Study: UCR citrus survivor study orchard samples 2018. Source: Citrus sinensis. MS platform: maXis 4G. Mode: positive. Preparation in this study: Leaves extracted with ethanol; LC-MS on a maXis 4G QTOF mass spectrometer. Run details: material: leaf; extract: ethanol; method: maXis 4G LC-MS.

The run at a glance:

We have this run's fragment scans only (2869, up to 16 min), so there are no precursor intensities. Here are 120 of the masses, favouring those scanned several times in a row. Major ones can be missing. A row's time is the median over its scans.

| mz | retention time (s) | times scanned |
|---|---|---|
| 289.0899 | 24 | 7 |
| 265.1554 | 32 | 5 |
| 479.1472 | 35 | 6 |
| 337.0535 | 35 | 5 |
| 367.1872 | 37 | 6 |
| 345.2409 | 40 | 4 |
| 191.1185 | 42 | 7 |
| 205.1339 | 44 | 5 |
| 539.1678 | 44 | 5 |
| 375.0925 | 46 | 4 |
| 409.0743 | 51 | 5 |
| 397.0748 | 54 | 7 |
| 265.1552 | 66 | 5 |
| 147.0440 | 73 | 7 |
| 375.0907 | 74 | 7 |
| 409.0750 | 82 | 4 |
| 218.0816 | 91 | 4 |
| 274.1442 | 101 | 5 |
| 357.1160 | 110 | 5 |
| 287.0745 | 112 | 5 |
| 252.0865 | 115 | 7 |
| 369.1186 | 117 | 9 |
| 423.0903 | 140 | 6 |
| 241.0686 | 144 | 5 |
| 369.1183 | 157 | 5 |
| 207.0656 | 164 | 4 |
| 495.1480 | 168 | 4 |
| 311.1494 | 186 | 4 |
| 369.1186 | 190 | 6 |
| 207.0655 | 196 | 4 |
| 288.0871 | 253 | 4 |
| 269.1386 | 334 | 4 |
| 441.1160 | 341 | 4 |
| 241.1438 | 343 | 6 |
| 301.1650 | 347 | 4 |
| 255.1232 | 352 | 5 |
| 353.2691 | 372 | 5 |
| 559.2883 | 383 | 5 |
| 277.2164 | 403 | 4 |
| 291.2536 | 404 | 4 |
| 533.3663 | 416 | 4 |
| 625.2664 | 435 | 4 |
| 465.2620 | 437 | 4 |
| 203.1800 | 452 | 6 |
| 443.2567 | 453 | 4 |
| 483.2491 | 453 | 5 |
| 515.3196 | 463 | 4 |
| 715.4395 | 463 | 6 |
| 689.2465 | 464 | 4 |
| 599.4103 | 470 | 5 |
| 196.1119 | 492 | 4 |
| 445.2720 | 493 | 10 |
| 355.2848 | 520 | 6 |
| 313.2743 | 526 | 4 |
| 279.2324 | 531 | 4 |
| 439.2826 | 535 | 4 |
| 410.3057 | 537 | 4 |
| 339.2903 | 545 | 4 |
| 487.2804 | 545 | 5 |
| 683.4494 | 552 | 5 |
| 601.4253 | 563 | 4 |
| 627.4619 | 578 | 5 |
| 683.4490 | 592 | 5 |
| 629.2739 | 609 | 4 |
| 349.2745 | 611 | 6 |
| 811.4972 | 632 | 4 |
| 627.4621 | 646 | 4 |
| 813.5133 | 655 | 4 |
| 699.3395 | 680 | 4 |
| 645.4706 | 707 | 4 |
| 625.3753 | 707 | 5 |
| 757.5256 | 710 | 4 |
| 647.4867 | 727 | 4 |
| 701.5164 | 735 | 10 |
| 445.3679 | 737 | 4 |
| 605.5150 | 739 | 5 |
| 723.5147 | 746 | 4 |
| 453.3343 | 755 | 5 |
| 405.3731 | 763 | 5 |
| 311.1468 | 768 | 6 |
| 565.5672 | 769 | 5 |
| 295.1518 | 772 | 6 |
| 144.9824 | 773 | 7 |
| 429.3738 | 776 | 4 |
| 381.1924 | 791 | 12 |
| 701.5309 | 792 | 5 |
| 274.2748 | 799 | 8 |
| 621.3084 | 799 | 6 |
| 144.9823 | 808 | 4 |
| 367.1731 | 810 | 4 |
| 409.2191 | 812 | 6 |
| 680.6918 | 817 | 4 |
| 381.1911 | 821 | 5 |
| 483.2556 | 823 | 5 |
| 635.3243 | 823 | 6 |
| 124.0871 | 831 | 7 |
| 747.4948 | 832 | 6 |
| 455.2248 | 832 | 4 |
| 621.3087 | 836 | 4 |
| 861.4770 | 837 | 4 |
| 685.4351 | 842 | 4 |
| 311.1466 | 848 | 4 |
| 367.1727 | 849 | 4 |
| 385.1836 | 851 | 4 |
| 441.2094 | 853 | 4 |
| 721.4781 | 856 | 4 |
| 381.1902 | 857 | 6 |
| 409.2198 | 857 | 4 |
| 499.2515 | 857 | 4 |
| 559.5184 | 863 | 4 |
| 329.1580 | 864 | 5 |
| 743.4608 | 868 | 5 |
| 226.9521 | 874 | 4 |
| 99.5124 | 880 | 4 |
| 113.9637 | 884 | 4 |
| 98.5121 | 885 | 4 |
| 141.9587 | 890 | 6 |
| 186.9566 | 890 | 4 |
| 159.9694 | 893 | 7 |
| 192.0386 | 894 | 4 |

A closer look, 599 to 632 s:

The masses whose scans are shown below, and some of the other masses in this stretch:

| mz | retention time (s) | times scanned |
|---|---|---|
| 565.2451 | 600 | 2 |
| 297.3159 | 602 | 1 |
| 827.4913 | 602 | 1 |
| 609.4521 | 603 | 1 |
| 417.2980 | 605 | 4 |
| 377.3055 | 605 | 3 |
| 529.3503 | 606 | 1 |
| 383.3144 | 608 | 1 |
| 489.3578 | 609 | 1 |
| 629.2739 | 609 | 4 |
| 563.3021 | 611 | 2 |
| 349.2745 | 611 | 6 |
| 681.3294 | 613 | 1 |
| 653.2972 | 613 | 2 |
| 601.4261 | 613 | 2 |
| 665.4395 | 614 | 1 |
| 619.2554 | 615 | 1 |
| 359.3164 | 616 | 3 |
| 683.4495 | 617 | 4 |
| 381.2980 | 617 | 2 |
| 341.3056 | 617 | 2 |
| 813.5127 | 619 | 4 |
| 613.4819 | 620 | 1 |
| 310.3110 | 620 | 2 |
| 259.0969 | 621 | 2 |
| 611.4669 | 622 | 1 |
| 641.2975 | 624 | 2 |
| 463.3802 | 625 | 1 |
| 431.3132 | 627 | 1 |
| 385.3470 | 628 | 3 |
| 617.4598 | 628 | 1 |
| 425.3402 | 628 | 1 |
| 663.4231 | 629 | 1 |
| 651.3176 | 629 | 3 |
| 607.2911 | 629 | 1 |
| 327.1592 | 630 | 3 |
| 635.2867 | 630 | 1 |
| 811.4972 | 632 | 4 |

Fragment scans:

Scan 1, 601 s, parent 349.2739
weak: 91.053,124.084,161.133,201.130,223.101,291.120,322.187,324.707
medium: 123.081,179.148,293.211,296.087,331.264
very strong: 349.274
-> Composition C22H37O3+; not identified further.

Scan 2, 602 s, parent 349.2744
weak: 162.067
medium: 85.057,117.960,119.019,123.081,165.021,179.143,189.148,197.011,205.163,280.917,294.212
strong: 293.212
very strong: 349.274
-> Composition C22H37O3+; not identified further.

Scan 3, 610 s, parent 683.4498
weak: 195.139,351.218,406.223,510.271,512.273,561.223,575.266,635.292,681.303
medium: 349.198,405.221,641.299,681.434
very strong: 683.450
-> Ion formula probably C39H64NaO8+.

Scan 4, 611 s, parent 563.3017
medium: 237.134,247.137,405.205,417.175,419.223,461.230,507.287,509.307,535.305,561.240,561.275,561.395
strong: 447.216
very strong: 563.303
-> Losses from the precursor: CO to 535.305.

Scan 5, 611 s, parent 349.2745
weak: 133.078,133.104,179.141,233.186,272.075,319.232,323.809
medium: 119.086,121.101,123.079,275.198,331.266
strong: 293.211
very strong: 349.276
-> Composition C22H37O3+; not identified further.

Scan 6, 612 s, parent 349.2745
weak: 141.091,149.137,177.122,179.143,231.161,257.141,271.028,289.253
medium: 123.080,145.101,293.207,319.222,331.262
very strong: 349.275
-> Composition C22H37O3+; not identified further.

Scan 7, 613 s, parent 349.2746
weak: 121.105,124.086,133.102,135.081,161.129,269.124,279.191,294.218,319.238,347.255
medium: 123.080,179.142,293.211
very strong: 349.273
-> Composition C22H37O3+; not identified further.

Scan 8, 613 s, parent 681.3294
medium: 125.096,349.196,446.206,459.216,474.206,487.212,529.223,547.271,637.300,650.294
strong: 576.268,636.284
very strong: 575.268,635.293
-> Formula only (level 4): C37H41FN8O4, [M+H]+.
Peak formulas, by exact mass:
- m/z 125.096 C8H13O+
- m/z 487.212 C31H27N4O2+
- m/z 636.284 C36H37FN6O4+•

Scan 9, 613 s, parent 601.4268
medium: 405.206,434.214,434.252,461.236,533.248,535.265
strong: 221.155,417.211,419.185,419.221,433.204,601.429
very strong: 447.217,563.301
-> Ion formula probably C40H57O4+. Some main peaks are unassigned, so the spectrum may be mixed.

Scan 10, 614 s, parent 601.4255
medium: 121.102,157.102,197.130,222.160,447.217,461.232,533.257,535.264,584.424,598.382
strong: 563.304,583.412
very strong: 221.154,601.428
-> Composition C40H57O4+; not identified further.

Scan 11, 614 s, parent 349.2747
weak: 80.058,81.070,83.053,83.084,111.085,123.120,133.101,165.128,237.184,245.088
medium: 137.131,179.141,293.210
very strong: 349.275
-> Ion formula probably C22H37O3+.

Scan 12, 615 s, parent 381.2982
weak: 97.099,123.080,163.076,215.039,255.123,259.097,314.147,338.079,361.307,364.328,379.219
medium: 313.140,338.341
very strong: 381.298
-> Composition C21H42NaO4+; not identified further. Another ion of the same compound would help confirm this.

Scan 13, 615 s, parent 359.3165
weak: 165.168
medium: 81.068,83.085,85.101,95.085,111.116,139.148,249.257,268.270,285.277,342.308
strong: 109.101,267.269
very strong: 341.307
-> Likely the lipid MG 18:0 (C21H42O4, [M+H]+). Estimated probability 0.75.
Peak formulas, by exact mass:
- m/z 83.085 C6H11+
- m/z 85.101 C6H13+
- m/z 95.085 C7H11+
- m/z 109.101 C8H13+
- m/z 111.116 C8H15+
- m/z 139.148 C10H19+
- m/z 249.257 C18H33+
- m/z 267.269 C18H35O+

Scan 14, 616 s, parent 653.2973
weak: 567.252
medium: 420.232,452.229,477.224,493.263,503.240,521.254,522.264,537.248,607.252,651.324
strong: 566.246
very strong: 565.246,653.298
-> Ion formula probably C37H41N4O7+. Another ion of the same compound would help confirm this. Estimated probability 0.51.
Peak formulas, by exact mass:
- m/z 420.232 C30H30NO+
- m/z 493.263 C36H33N2+
- m/z 503.240 C29H33N3O5+•
- m/z 522.264 C34H36NO4+
- m/z 565.246 C33H33N4O5+
- m/z 653.298 precursor

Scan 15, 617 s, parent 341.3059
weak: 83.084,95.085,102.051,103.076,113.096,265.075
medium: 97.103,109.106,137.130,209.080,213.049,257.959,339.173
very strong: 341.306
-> Ion formula probably C21H41O3+. This scan alone may not settle the call.

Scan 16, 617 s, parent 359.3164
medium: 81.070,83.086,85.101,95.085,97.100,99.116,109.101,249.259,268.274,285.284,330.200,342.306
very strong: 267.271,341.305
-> Likely the lipid MG 18:0 (C21H42O4, [M+H]+). Estimated probability 0.75.
Peak formulas, by exact mass:
- m/z 81.070 C6H9+
- m/z 83.086 C6H11+
- m/z 85.101 C6H13+
- m/z 95.085 C7H11+
- m/z 99.116 C7H15+
- m/z 109.101 C8H13+
- m/z 341.305 C21H41O3+

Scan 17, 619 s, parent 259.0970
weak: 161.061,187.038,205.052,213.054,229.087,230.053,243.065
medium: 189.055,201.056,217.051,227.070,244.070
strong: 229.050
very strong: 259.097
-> Likely formula C15H14O4 ([M+H]+, ion C15H15O4+). Estimated probability 0.90.
Possible structures for C15H14O4 [M+H]+ (probability):
- 24% Xanthoxyletin, COc1c2c(cc3oc(=O)ccc13)OC(C)(C)C=C2
- 7% 5-Methoxyseselin, COc1cc2c(c3oc(=O)ccc13)C=CC(C)(C)O2
- 69% other
Peak formulas, by exact mass:
- m/z 161.061 C10H9O2+
- m/z 189.055 C11H9O3+
- m/z 213.054 C13H9O3+
- m/z 217.051 C12H9O4+
- m/z 227.070 C14H11O3+
- m/z 229.050 C13H9O4+
- m/z 229.087 C14H13O3+
- m/z 243.065 C14H11O4+
- m/z 259.097 precursor

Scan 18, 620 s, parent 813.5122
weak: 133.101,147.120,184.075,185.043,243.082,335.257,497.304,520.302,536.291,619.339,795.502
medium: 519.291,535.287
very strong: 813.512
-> Ion formula probably C45H74NaO11+. This scan alone may not settle the call. Estimated probability 0.78.
Peak formulas, by exact mass:
- m/z 133.101 C10H13+
- m/z 185.043 C6H10NaO5+
- m/z 335.257 C19H36NaO3+
- m/z 519.291 C27H44NaO8+
- m/z 535.287 C27H44NaO9+
- m/z 795.502 C45H72NaO10+
- m/z 813.512 precursor

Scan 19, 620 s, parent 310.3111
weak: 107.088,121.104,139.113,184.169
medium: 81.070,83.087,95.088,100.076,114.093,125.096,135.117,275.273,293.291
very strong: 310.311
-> Likely the lipid FA 20:1 amide (C20H39NO, [M+H]+).

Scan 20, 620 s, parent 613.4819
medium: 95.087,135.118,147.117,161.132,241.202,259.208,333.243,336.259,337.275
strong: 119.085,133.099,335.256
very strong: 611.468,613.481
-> Ion formula probably C39H65O5+.

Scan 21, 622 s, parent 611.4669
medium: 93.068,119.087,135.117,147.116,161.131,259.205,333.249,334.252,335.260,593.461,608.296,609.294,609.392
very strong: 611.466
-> Composition C39H63O5+; not identified further.

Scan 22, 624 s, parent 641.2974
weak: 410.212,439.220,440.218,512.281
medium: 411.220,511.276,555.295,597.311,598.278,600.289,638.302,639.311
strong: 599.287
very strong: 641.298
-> Losses from the precursor: C2H2O to 599.287, C3H2O3 to 555.295.

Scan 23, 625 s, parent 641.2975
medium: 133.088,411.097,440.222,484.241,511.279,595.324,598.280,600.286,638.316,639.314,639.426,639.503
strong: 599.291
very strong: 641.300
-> Not annotated.

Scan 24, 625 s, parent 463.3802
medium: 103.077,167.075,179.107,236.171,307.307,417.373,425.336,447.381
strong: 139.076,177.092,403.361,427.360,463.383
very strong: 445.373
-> By mass alone: 139.076 C8H11O2+.

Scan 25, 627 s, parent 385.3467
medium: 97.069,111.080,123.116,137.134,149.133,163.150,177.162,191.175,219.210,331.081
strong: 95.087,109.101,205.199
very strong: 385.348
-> Ion formula probably C27H45O+.

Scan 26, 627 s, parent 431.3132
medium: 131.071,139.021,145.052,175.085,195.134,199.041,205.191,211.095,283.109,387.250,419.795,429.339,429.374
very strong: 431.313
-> Ion formula probably C25H44NaO4+. Another ion of the same compound would help confirm this.

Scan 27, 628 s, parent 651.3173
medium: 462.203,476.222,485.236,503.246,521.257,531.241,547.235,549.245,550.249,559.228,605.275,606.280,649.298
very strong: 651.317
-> Likely formula C38H42N4O6 ([M+H]+, ion C38H43N4O6+). Estimated probability 0.89. Class: Tetrapyrroles and derivatives.
Peak formulas, by exact mass:
- m/z 462.203 C26H28N3O5+
- m/z 476.222 C32H30NO3+
- m/z 503.246 C32H31N4O2+
- m/z 547.235 C33H31N4O4+
- m/z 550.249 C37H32N3O2+
- m/z 605.275 C36H37N4O5+
- m/z 651.317 precursor

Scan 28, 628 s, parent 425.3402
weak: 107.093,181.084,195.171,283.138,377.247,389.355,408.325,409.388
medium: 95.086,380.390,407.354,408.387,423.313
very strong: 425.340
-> Ion formula probably C27H46NaO2+. Another ion of the same compound would help confirm this.

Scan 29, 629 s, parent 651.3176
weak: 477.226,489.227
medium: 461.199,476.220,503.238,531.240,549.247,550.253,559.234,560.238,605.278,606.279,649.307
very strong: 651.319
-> Likely formula C38H42N4O6 ([M+H]+, ion C38H43N4O6+). Estimated probability 0.91. Class: Tetrapyrroles and derivatives.
Peak formulas, by exact mass:
- m/z 489.227 C30H33O6+
- m/z 531.240 C33H31N4O3+
- m/z 559.234 C36H33NO5+•
- m/z 651.319 precursor

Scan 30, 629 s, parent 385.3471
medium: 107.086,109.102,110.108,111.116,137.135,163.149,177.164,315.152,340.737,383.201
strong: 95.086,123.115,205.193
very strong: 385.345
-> Ion formula probably C27H45O+.

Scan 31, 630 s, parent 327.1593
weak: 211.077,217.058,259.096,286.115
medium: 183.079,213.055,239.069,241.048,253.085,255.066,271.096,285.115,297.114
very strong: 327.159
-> Likely formula C20H22O4 ([M+H]+, ion C20H23O4+).

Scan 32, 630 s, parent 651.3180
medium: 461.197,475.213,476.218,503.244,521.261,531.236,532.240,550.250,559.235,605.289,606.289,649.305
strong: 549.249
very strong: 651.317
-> Ion formula probably C38H43N4O6+. This scan alone may not settle the call. Estimated probability 0.73.
Peak formulas, by exact mass:
- m/z 476.218 C27H30N3O5+
- m/z 521.261 C37H33N2O+
- m/z 531.236 C30H33N3O6+•
- m/z 532.240 C37H30N3O+
- m/z 549.249 C33H33N4O4+
- m/z 559.235 C36H33NO5+•
- m/z 605.289 C37H39N3O5+•
- m/z 651.317 precursor

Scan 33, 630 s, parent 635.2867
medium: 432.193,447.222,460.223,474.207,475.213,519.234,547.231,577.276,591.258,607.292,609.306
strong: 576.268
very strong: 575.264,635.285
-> Likely formula C37H38N4O6 ([M+H]+, ion C37H39N4O6+). This scan alone may not settle the call. Estimated probability 0.82.
Peak formulas, by exact mass:
- m/z 460.223 C27H30N3O4+
- m/z 474.207 C32H28NO3+
- m/z 575.264 C35H35N4O4+
- m/z 607.292 C36H39N4O5+
- m/z 635.285 precursor

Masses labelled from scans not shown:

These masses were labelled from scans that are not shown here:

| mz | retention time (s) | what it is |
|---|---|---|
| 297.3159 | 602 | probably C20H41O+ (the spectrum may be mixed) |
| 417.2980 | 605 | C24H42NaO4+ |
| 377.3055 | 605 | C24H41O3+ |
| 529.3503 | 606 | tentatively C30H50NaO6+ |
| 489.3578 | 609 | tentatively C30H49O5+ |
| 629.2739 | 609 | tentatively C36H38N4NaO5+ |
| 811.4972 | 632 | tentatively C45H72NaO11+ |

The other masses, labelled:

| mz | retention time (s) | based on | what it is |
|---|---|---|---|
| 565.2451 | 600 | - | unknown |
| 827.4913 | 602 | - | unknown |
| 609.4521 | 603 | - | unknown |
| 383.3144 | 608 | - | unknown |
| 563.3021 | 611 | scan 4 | unknown |
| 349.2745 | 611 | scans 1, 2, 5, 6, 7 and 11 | probably C22H37O3+ |
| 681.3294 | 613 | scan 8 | probably C37H41FN8O4 [M+H]+ |
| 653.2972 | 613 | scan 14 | tentatively C37H41N4O7+ |
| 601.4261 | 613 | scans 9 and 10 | tentatively C40H57O4+ (the spectrum may be mixed) |
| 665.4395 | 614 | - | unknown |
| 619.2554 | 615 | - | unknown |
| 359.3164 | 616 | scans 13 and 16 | likely MG 18:0, C21H42O4 [M+H]+ |
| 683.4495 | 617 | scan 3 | tentatively C39H64NaO8+ |
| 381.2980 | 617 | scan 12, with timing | probably [M+Na]+ of the molecule that gives 359.3164 (likely MG 18:0) |
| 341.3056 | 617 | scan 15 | tentatively C21H41O3+ |
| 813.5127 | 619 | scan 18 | tentatively C45H74NaO11+ |
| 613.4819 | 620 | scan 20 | tentatively C39H65O5+ |
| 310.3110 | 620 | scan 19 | likely FA 20:1 amide, C20H39NO [M+H]+ |
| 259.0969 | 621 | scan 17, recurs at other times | probably C15H14O4 [M+H]+ (perhaps background, or a peak's tail) |
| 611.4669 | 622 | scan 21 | probably C39H63O5+ |
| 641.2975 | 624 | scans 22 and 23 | unknown |
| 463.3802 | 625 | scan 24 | unknown |
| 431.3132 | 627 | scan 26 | tentatively C25H44NaO4+ |
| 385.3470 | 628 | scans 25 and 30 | tentatively C27H45O+ |
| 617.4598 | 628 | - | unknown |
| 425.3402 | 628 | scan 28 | tentatively C27H46NaO2+ |
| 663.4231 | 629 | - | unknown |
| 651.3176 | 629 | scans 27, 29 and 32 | probably C38H42N4O6 [M+H]+ |
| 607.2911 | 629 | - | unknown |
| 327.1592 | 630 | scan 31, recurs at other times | probably C20H22O4 [M+H]+ (perhaps background, or a peak's tail) |
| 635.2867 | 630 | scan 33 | probably C37H38N4O6 [M+H]+ |

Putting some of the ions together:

- At 616 s, 2 masses probably come from one molecule, likely MG 18:0 (C21H42O4): 359.3164 [M+H]+ and 381.2980 [M+Na]+.